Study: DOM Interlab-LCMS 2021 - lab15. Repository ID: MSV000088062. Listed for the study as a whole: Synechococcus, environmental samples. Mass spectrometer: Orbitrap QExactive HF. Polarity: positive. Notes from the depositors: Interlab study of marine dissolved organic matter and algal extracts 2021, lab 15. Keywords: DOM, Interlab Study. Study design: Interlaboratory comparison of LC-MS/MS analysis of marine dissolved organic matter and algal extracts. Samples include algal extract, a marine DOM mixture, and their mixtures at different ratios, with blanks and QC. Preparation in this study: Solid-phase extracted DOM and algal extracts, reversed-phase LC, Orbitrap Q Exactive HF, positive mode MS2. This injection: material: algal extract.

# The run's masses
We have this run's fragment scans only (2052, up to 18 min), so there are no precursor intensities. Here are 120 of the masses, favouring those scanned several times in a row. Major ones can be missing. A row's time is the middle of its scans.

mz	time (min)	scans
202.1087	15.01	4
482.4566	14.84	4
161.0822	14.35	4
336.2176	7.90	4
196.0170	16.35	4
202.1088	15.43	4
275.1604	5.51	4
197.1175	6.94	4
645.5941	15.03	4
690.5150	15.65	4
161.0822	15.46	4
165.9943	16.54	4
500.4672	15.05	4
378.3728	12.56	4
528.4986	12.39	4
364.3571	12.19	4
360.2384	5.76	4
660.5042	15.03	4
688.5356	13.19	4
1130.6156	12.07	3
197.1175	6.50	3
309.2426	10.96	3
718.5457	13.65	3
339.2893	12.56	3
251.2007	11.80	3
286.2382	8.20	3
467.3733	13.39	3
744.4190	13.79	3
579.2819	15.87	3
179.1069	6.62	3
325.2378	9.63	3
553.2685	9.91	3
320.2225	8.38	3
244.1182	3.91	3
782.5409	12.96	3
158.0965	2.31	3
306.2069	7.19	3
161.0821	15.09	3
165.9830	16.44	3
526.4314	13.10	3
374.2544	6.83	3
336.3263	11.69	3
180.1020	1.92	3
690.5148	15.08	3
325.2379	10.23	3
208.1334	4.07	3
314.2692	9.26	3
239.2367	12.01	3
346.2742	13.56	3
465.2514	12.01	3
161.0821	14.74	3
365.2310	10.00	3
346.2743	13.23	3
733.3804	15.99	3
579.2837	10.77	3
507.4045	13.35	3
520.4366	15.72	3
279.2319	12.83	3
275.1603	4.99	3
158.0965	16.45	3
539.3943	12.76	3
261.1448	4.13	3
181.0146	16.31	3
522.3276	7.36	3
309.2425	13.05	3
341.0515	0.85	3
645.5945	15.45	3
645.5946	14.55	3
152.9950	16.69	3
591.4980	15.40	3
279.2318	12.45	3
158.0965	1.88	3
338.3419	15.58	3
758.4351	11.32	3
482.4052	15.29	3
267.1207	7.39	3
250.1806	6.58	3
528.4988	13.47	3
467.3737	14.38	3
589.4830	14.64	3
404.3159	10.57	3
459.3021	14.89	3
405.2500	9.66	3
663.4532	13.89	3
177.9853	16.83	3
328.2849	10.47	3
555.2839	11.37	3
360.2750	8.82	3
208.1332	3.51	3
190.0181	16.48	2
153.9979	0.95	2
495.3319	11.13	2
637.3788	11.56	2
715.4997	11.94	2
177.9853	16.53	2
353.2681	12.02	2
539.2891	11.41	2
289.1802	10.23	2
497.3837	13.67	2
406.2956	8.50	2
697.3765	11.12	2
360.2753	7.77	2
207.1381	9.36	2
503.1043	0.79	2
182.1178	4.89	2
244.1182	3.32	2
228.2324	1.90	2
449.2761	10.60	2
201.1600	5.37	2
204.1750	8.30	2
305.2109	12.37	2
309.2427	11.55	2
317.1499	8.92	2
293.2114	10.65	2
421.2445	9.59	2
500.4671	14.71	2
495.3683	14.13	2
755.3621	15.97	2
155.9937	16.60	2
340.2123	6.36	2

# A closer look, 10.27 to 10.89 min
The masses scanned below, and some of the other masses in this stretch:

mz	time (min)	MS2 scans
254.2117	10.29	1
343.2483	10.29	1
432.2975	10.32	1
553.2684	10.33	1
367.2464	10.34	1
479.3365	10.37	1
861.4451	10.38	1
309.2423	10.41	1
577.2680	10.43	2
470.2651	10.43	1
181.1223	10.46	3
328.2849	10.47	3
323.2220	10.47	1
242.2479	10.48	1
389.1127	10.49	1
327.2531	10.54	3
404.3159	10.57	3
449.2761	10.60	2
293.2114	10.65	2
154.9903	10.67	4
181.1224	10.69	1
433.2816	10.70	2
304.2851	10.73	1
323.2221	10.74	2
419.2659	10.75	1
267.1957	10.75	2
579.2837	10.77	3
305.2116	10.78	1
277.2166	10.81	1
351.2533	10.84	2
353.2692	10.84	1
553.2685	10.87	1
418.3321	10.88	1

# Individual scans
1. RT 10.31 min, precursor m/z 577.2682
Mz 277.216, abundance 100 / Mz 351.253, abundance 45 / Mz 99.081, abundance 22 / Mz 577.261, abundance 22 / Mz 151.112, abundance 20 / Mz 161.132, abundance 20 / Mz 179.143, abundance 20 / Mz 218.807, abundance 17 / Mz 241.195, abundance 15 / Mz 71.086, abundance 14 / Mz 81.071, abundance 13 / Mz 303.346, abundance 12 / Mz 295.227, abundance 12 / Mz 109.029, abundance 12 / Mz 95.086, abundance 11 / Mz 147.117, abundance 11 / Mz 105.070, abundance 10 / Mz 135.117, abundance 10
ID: Small ions: 161.132 C12H17+, 147.117 C11H15+, 135.117 C10H15+, 109.029 C6H5O2+, 105.070 C8H9+, 99.081 C6H11O+, 95.086 C7H11+, 81.071 C6H9+, 71.086 C5H11+. Tentative formulas, best first: C27H45O11S+, score 0.32.

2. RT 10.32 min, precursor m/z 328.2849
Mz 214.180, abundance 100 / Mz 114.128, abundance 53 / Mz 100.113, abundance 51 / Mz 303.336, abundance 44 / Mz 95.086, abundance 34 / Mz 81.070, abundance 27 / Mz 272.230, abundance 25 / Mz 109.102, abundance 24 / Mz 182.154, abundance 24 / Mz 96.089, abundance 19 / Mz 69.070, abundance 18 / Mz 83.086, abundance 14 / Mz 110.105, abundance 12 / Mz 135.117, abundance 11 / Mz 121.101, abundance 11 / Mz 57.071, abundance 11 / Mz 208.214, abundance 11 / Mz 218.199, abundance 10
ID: Ion formula C19H38NO3+; adduct and structure open. (p = 0.99).
Peak assignments:
57.071 C4H9+
69.070 C5H9+
81.070 C6H9+
83.086 C6H11+
95.086 C7H11+
100.113 C6H14N+
109.102 C8H13+
114.128 C7H16N+
121.101 C9H13+
135.117 C10H15+
182.154 C11H20NO+
214.180 C12H24NO2+

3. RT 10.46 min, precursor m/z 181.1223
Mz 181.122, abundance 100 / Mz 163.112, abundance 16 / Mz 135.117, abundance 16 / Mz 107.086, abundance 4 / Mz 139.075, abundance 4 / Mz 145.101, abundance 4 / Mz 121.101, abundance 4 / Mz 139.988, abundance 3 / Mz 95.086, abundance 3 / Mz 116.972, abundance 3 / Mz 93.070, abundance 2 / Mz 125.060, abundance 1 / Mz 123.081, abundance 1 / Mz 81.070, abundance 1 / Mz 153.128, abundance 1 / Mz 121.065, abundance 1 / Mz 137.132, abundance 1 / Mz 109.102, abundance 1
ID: Dihydroactinidiolide, C11H16O2, [M+H]+, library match (level 2). SMILES CC1(C)CCCC2(C)OC(=O)C=C12.
Peak assignments:
81.070 C6H9+
93.070 C7H9+
95.086 C7H11+
107.086 C8H11+
109.102 C8H13+
121.101 C9H13+
123.081 C8H11O+
125.060 C7H9O2+
135.117 C10H15+
137.132 C10H17+
139.075 C8H11O2+
145.101 C11H13+
153.128 C10H17O+
163.112 C11H15O+
181.122 C11H17O2+ (precursor)

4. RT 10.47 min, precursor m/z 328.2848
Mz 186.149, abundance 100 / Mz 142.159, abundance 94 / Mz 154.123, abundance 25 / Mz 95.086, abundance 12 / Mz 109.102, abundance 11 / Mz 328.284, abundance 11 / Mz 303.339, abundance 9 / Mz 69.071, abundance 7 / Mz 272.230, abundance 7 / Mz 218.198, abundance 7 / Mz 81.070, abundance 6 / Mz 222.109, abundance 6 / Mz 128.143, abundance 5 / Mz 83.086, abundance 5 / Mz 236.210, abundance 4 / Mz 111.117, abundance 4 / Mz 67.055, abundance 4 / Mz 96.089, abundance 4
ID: Best ion formula, uncertain: C19H38NO3+. (p = 0.88).
Peak assignments:
67.055 C5H7+
69.071 C5H9+
81.070 C6H9+
83.086 C6H11+
95.086 C7H11+
109.102 C8H13+
111.117 C8H15+
128.143 C8H18N+
142.159 C9H20N+
154.123 C9H16NO+
186.149 C10H20NO2+
328.284 C19H38NO3+ (precursor)

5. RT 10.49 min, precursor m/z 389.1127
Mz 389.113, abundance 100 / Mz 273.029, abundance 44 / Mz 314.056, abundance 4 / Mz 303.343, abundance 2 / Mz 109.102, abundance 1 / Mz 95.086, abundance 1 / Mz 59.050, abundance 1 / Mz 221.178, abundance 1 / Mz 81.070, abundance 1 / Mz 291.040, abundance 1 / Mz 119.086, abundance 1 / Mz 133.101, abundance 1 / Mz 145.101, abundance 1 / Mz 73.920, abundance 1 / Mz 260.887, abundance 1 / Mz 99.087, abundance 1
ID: Tentative formulas, best first: C13H27O9P2+, score 0.70; C14H21N4O7S+, score 0.16. If right, neutral C13H26O9P2, [M+H]+.

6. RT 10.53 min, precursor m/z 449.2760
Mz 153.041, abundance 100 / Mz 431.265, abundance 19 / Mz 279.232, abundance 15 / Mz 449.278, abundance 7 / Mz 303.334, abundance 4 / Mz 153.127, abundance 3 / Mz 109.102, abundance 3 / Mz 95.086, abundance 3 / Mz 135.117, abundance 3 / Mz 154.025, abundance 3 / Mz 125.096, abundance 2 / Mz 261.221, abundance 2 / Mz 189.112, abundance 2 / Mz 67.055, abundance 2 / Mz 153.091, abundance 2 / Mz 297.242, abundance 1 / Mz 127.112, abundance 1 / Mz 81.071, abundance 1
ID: Tentative formulas, best first: C23H37N4O5+, score 0.58. If right, neutral C23H36N4O5, [M+H]+. Assuming C23H37N4O5+: fragments: 431.265 C23H35N4O4+, 279.232 C18H31O2+, 153.041 C5H5N4O2+.

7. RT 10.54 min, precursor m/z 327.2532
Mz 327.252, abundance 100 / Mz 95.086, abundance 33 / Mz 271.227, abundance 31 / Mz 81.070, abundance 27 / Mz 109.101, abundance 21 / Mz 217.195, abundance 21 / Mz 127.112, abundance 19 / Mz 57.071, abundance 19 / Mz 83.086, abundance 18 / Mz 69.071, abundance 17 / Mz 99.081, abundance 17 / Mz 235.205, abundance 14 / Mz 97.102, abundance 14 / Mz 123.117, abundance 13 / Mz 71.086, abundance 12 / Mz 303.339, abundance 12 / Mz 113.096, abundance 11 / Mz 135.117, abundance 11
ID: Ion formula C19H35O4+; adduct and structure open. (p = 1.00).
Peak assignments:
57.071 C4H9+
69.071 C5H9+
71.086 C5H11+
81.070 C6H9+
83.086 C6H11+
95.086 C7H11+
97.102 C7H13+
99.081 C6H11O+
109.101 C8H13+
113.096 C7H13O+
123.117 C9H15+
127.112 C8H15O+
135.117 C10H15+
217.195 C16H25+
327.252 C19H35O4+ (precursor)

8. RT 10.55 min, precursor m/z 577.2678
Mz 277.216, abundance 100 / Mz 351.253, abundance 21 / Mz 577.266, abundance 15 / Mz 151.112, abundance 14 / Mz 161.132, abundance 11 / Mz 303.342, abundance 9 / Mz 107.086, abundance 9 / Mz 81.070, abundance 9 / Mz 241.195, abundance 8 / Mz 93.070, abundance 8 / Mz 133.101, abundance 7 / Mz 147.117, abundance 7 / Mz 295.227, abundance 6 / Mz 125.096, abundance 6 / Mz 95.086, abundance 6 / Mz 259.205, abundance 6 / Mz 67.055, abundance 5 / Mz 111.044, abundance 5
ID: Small ions: 151.112 C10H15O+, 147.117 C11H15+, 133.101 C10H13+, 125.096 C8H13O+, 111.044 C6H7O2+, 107.086 C8H11+, 95.086 C7H11+, 93.070 C7H9+, 81.070 C6H9+, 67.055 C5H7+.

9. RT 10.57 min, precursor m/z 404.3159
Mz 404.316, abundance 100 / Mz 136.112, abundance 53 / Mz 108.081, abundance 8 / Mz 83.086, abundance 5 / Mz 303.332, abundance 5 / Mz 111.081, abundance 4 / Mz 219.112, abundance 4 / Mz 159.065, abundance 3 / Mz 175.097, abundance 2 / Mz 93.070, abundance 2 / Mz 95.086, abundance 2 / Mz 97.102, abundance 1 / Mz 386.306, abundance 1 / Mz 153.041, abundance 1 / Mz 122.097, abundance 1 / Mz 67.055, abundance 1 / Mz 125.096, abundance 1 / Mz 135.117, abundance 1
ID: Ion C25H42NO3+, likely [M+H]+ of C25H41NO3; structure open. (p = 0.72).
Peak assignments:
83.086 C6H11+
108.081 C7H10N+
111.081 C7H11O+
136.112 C9H14N+
404.316 C25H42NO3+ (precursor)

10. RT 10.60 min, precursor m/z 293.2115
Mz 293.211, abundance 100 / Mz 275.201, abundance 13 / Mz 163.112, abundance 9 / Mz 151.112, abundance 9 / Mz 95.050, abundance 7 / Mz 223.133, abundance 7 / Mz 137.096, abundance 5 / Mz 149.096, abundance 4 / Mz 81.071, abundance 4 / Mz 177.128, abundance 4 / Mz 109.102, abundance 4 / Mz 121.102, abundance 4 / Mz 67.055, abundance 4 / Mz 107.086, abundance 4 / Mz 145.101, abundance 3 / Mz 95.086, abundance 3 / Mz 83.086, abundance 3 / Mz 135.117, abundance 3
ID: Ion formula C18H29O3+; adduct and structure open. (p = 1.00).
Peak assignments:
67.055 C5H7+
81.071 C6H9+
83.086 C6H11+
95.050 C6H7O+
95.086 C7H11+
107.086 C8H11+
109.102 C8H13+
121.102 C9H13+
135.117 C10H15+
137.096 C9H13O+
145.101 C11H13+
149.096 C10H13O+
151.112 C10H15O+
163.112 C11H15O+
177.128 C12H17O+
223.133 C13H19O3+
275.201 C18H27O2+
293.211 C18H29O3+ (precursor)

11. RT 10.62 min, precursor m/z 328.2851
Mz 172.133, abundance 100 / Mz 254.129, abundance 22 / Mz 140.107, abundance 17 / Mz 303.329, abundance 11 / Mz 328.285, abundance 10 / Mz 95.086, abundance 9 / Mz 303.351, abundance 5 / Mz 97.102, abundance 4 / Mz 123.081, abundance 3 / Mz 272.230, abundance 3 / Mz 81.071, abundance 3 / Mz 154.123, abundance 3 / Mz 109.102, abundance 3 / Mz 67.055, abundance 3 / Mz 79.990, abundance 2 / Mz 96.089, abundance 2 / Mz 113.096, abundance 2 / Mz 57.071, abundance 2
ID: Ion formula C19H38NO3+; adduct and structure open. (p = 1.00).
Peak assignments:
95.086 C7H11+
140.107 C8H14NO+
172.133 C9H18NO2+
328.285 C19H38NO3+ (precursor)

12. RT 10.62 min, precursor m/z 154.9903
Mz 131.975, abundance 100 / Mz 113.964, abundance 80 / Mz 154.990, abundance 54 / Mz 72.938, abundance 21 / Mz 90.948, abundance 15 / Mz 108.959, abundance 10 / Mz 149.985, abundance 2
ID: Likely inorganic or metal-containing ion. (p = 0.80)

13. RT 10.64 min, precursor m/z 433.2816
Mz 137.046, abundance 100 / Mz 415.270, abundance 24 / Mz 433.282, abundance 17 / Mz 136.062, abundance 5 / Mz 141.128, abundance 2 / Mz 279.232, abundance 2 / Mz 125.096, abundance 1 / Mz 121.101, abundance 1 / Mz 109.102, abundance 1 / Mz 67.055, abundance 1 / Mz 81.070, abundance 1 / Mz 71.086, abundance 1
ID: Best ion formula, uncertain: C23H37N4O4+. (p = 0.61).
Peak assignments:
137.046 C5H5N4O+
415.270 C23H35N4O3+
433.282 C23H37N4O4+ (precursor)

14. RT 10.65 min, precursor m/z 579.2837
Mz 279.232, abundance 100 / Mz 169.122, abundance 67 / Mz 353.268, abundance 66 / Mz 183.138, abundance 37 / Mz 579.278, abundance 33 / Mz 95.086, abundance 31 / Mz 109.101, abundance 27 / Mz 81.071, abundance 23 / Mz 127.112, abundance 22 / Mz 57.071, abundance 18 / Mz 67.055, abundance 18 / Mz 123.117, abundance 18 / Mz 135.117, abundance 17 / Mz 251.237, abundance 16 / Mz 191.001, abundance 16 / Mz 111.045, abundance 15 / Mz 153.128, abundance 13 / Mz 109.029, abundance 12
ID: Small ions: 153.128 C10H17O+, 135.117 C10H15+, 127.112 C8H15O+, 123.117 C9H15+, 111.045 C6H7O2+, 109.101 C8H13+, 109.029 C6H5O2+, 95.086 C7H11+, 81.071 C6H9+, 67.055 C5H7+, 57.071 C4H9+.

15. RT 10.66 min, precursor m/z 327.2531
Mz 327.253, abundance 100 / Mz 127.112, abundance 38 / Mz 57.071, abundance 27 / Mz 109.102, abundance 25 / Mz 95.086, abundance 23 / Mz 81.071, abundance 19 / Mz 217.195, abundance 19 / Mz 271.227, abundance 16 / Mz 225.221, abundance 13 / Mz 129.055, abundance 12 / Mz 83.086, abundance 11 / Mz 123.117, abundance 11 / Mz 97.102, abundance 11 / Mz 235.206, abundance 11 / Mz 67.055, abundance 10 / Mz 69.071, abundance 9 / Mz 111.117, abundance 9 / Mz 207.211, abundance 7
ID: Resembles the [M+H]+ spectrum of MG 18:1 (m/z 357.2999); the precursor differs by -C2H6. Formula C19H34O4, [M+H]+. The formula is firmer than the structure.
Peak assignments:
57.071 C4H9+
67.055 C5H7+
69.071 C5H9+
81.071 C6H9+
83.086 C6H11+
95.086 C7H11+
97.102 C7H13+
109.102 C8H13+
111.117 C8H15+
123.117 C9H15+
129.055 C6H9O3+
217.195 C16H25+
235.206 C16H27O+
327.253 C19H35O4+ (precursor)

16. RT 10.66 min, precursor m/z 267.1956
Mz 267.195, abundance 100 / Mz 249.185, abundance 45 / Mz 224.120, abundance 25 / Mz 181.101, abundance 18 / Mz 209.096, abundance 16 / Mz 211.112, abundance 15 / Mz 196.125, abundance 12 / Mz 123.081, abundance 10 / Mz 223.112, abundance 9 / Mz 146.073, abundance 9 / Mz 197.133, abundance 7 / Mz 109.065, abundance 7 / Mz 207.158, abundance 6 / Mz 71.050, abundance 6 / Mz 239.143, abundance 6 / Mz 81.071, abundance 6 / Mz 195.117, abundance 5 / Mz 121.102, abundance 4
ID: Ion C16H27O3+, likely [M+H]+ of C16H26O3; structure open.

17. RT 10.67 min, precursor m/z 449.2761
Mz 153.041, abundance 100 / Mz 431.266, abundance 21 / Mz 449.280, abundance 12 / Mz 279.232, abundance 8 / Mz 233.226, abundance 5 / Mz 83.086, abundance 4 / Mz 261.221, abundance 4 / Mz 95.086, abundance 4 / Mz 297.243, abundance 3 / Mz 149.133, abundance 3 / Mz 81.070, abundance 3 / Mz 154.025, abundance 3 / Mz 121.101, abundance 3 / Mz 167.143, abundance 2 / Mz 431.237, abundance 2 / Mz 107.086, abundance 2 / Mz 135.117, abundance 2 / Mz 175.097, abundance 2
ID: Neutral losses: H2O to 431.266. Tentative formulas, best first: C23H37N4O5+, score 0.64. If right, neutral C23H36N4O5, [M+H]+. Assuming C23H37N4O5+: fragment formulas: 431.266 C23H35N4O4+, 261.221 C18H29O+, 233.226 C17H29+, 153.041 C5H5N4O2+, 83.086 C6H11+.

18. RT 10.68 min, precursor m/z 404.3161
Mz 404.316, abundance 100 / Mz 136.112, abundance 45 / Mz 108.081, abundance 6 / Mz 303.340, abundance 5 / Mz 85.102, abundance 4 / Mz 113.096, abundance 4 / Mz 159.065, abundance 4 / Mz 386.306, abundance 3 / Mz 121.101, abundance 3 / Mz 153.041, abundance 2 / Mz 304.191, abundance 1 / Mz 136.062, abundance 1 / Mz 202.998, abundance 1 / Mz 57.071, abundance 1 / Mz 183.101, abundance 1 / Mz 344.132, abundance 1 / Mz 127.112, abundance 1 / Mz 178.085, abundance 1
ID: Ion formula C25H42NO3+; adduct and structure open. (p = 0.98).
Peak assignments:
85.102 C6H13+
108.081 C7H10N+
113.096 C7H13O+
121.101 C9H13+
136.112 C9H14N+
386.306 C25H40NO2+
404.316 C25H42NO3+ (precursor)
Structure candidates for C25H41NO3 [M+H]+, most likely first:
N-[2,6-di(propan-2-yl)phenyl]-13-hydroxy-3-oxotridecanamide, CC(C)c1cccc(C(C)C)c1NC(=O)CC(=O)CCCCCCCCCCO (0.14)
none of these (0.86)

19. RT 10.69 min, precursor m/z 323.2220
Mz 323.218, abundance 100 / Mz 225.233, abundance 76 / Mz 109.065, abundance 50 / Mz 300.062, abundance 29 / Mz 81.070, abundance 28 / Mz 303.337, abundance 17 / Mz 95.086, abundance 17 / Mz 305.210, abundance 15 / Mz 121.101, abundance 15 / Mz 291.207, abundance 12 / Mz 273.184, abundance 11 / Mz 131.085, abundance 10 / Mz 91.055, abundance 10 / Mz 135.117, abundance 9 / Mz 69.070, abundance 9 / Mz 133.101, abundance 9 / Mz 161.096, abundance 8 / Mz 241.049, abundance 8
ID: Small ions: 135.117 C10H15+, 131.085 C10H11+, 121.101 C9H13+, 109.065 C7H9O+, 95.086 C7H11+, 91.055 C7H7+, 81.070 C6H9+, 69.070 C5H9+.

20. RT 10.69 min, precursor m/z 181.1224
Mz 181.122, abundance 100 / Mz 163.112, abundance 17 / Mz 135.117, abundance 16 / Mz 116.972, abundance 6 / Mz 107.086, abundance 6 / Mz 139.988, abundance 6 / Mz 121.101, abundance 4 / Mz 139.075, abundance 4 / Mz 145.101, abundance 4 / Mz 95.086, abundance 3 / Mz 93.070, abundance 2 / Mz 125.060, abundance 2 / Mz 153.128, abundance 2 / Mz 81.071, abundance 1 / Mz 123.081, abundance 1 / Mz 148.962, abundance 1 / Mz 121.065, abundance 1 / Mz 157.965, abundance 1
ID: Likely Dihydroactinidiolide, CC1(C)CCCC2(C)OC(=O)C=C12 (C11H16O2, [M+H]+). (p = 0.82). Class: Benzofurans.
Peak assignments:
81.071 C6H9+
93.070 C7H9+
95.086 C7H11+
107.086 C8H11+
121.065 C8H9O+
121.101 C9H13+
123.081 C8H11O+
125.060 C7H9O2+
135.117 C10H15+
139.075 C8H11O2+
145.101 C11H13+
153.128 C10H17O+
163.112 C11H15O+
181.122 C11H17O2+ (precursor)
Structure candidates for C11H16O2 [M+H]+, most likely first:
Dihydroactinidiolide, CC1(C)CCCC2(C)OC(=O)C=C12 (0.82)
none of these (0.18)

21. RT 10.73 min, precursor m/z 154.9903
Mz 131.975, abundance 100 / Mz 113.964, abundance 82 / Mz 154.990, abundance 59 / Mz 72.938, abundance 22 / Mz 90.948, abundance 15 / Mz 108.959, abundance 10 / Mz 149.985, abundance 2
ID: Likely inorganic or metal-containing ion. (p = 0.80)

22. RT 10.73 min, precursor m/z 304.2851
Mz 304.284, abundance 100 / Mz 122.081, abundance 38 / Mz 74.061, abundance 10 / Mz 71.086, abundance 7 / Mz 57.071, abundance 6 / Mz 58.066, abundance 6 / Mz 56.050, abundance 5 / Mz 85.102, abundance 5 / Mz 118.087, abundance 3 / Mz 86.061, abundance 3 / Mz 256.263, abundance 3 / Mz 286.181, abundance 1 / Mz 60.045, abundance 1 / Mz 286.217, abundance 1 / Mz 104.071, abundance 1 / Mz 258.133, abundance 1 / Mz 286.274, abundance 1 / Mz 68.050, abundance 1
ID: Ion formula C17H38NO3+; adduct and structure open. (p = 0.96).
Peak assignments:
56.050 C3H6N+
57.071 C4H9+
58.066 C3H8N+
71.086 C5H11+
74.061 C3H8NO+
85.102 C6H13+
86.061 C4H8NO+
118.087 C5H12NO2+
122.081 C4H12NO3+
304.284 C17H38NO3+ (precursor)

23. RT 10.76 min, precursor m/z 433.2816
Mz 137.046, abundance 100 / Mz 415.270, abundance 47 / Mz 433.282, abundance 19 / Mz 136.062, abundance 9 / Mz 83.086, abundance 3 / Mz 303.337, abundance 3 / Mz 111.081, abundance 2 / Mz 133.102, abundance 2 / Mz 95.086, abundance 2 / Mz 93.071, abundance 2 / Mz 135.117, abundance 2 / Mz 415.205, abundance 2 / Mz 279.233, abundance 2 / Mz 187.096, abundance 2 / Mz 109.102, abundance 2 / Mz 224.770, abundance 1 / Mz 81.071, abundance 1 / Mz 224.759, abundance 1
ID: Best ion formula, uncertain: C23H37N4O4+. (p = 0.66).
Peak assignments:
137.046 C5H5N4O+
415.270 C23H35N4O3+
433.282 C23H37N4O4+ (precursor)

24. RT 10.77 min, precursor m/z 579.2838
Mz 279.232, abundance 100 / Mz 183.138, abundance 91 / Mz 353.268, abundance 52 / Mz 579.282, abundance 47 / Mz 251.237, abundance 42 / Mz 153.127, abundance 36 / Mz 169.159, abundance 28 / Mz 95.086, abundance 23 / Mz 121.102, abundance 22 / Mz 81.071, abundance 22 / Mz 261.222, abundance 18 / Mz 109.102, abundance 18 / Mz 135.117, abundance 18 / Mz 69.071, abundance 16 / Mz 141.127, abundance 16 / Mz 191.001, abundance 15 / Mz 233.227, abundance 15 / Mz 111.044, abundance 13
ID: Small ions: 169.159 C11H21O+, 135.117 C10H15+, 121.102 C9H13+, 111.044 C6H7O2+, 109.102 C8H13+, 95.086 C7H11+, 81.071 C6H9+, 69.071 C5H9+.

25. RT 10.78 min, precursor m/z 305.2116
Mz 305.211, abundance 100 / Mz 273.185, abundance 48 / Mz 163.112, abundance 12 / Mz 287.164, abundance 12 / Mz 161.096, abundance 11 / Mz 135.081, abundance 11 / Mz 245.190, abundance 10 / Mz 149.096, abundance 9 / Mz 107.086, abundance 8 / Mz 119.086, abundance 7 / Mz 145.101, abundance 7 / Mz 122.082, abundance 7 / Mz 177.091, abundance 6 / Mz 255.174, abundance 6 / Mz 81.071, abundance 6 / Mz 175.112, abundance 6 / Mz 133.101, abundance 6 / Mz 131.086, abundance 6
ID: Ion formula C19H29O3+; adduct and structure open. (p = 1.00).
Peak assignments:
81.071 C6H9+
107.086 C8H11+
119.086 C9H11+
131.086 C10H11+
133.101 C10H13+
135.081 C9H11O+
145.101 C11H13+
149.096 C10H13O+
161.096 C11H13O+
163.112 C11H15O+
175.112 C12H15O+
177.091 C11H13O2+
245.190 C17H25O+
255.174 C18H23O+
273.185 C18H25O2+
305.211 C19H29O3+ (precursor)
Structure candidates for C19H28O3 [M+H]+, most likely first:
CCC=CC=C1C(=O)C=CC1CCCCCCCC(=O)OC (0.12)
none of these (0.88)

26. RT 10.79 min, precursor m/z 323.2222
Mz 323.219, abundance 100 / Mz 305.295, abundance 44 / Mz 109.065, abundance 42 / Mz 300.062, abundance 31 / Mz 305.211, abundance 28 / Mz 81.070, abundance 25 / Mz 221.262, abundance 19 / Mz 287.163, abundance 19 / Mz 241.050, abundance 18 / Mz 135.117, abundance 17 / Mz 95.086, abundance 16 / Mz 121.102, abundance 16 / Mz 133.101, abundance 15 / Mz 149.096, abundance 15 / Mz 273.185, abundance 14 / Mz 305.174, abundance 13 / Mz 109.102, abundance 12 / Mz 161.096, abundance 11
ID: Small ions: 149.096 C10H13O+, 135.117 C10H15+, 133.101 C10H13+, 121.102 C9H13+, 109.102 C8H13+, 109.065 C7H9O+, 95.086 C7H11+, 81.070 C6H9+.

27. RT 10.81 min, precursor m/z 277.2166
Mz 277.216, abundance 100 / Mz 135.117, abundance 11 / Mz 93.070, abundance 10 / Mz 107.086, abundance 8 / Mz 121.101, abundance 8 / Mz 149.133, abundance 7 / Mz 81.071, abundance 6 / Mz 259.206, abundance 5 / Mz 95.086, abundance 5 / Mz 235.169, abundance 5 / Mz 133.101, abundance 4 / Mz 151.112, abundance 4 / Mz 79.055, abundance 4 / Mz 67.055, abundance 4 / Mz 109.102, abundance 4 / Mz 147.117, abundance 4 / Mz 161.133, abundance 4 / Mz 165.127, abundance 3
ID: Ion formula C18H29O2+; adduct and structure open. (p = 1.00).
Peak assignments:
67.055 C5H7+
79.055 C6H7+
81.071 C6H9+
93.070 C7H9+
95.086 C7H11+
107.086 C8H11+
109.102 C8H13+
121.101 C9H13+
133.101 C10H13+
135.117 C10H15+
147.117 C11H15+
149.133 C11H17+
151.112 C10H15O+
161.133 C12H17+
165.127 C11H17O+
235.169 C15H23O2+
259.206 C18H27O+
277.216 C18H29O2+ (precursor)

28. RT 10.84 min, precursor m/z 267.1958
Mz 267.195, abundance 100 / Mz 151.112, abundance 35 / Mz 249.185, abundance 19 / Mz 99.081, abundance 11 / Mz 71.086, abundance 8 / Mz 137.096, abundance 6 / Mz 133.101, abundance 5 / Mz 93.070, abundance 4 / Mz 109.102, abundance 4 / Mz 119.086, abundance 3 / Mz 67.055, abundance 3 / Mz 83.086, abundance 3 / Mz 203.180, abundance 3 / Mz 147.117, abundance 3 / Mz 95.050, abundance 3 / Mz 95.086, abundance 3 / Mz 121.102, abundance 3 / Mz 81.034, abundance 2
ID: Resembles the [M+H]+ spectrum of FA 18:3;O (m/z 295.2268); the precursor differs by -C2H4. Ion C16H27O3+, neutral C16H26O3. The formula is firmer than the structure.
Peak assignments:
67.055 C5H7+
71.086 C5H11+
81.034 C5H5O+
83.086 C6H11+
93.070 C7H9+
95.050 C6H7O+
95.086 C7H11+
99.081 C6H11O+
109.102 C8H13+
119.086 C9H11+
121.102 C9H13+
133.101 C10H13+
137.096 C9H13O+
147.117 C11H15+
151.112 C10H15O+
249.185 C16H25O2+
267.195 C16H27O3+ (precursor)

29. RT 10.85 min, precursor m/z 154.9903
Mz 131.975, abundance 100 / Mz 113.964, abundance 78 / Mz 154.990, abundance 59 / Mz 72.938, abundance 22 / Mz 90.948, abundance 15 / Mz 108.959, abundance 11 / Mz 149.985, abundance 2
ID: Likely inorganic or metal-containing ion. (p = 0.80)

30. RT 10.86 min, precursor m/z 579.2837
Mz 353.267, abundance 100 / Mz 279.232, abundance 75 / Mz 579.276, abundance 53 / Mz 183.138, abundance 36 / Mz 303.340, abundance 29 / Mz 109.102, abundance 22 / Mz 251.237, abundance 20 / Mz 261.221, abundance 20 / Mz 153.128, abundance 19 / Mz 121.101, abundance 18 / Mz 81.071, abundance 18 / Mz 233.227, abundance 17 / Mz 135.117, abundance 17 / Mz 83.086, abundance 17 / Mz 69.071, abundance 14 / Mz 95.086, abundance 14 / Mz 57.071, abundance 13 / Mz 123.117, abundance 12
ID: Small ions: 153.128 C10H17O+, 135.117 C10H15+, 123.117 C9H15+, 121.101 C9H13+, 109.102 C8H13+, 95.086 C7H11+, 83.086 C6H11+, 81.071 C6H9+, 69.071 C5H9+.

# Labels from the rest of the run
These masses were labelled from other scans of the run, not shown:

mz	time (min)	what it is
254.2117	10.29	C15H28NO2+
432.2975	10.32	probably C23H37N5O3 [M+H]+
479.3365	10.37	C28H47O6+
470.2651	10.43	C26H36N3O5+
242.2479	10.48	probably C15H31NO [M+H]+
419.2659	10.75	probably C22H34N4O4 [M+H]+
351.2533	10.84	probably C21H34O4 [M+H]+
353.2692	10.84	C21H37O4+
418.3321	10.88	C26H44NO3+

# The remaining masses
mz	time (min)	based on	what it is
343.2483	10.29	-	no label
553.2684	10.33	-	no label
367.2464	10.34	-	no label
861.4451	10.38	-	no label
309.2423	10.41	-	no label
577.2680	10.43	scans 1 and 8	no label
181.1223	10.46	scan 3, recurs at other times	putatively Dihydroactinidiolide, C11H16O2 [M+H]+ (perhaps background, or a peak's tail)
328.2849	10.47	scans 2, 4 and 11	C19H38NO3+
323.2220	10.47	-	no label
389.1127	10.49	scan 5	no label
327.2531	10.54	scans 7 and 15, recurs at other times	probably C19H34O4 [M+H]+ (perhaps background, or a peak's tail)
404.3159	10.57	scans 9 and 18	probably C25H41NO3 [M+H]+
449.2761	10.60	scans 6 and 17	no label
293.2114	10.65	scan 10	C18H29O3+
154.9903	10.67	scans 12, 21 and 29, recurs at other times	probably an inorganic or metal-containing ion (perhaps background, or a peak's tail)
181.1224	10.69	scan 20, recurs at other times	likely Dihydroactinidiolide, C11H16O2 [M+H]+ (perhaps background, or a peak's tail)
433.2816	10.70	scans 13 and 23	tentatively C23H37N4O4+
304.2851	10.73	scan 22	C17H38NO3+
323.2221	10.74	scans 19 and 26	no label
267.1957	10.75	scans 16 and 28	probably C16H26O3 [M+H]+
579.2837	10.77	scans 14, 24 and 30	no label
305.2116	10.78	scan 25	C19H29O3+
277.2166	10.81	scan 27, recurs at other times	C18H29O2+ (perhaps background, or a peak's tail)
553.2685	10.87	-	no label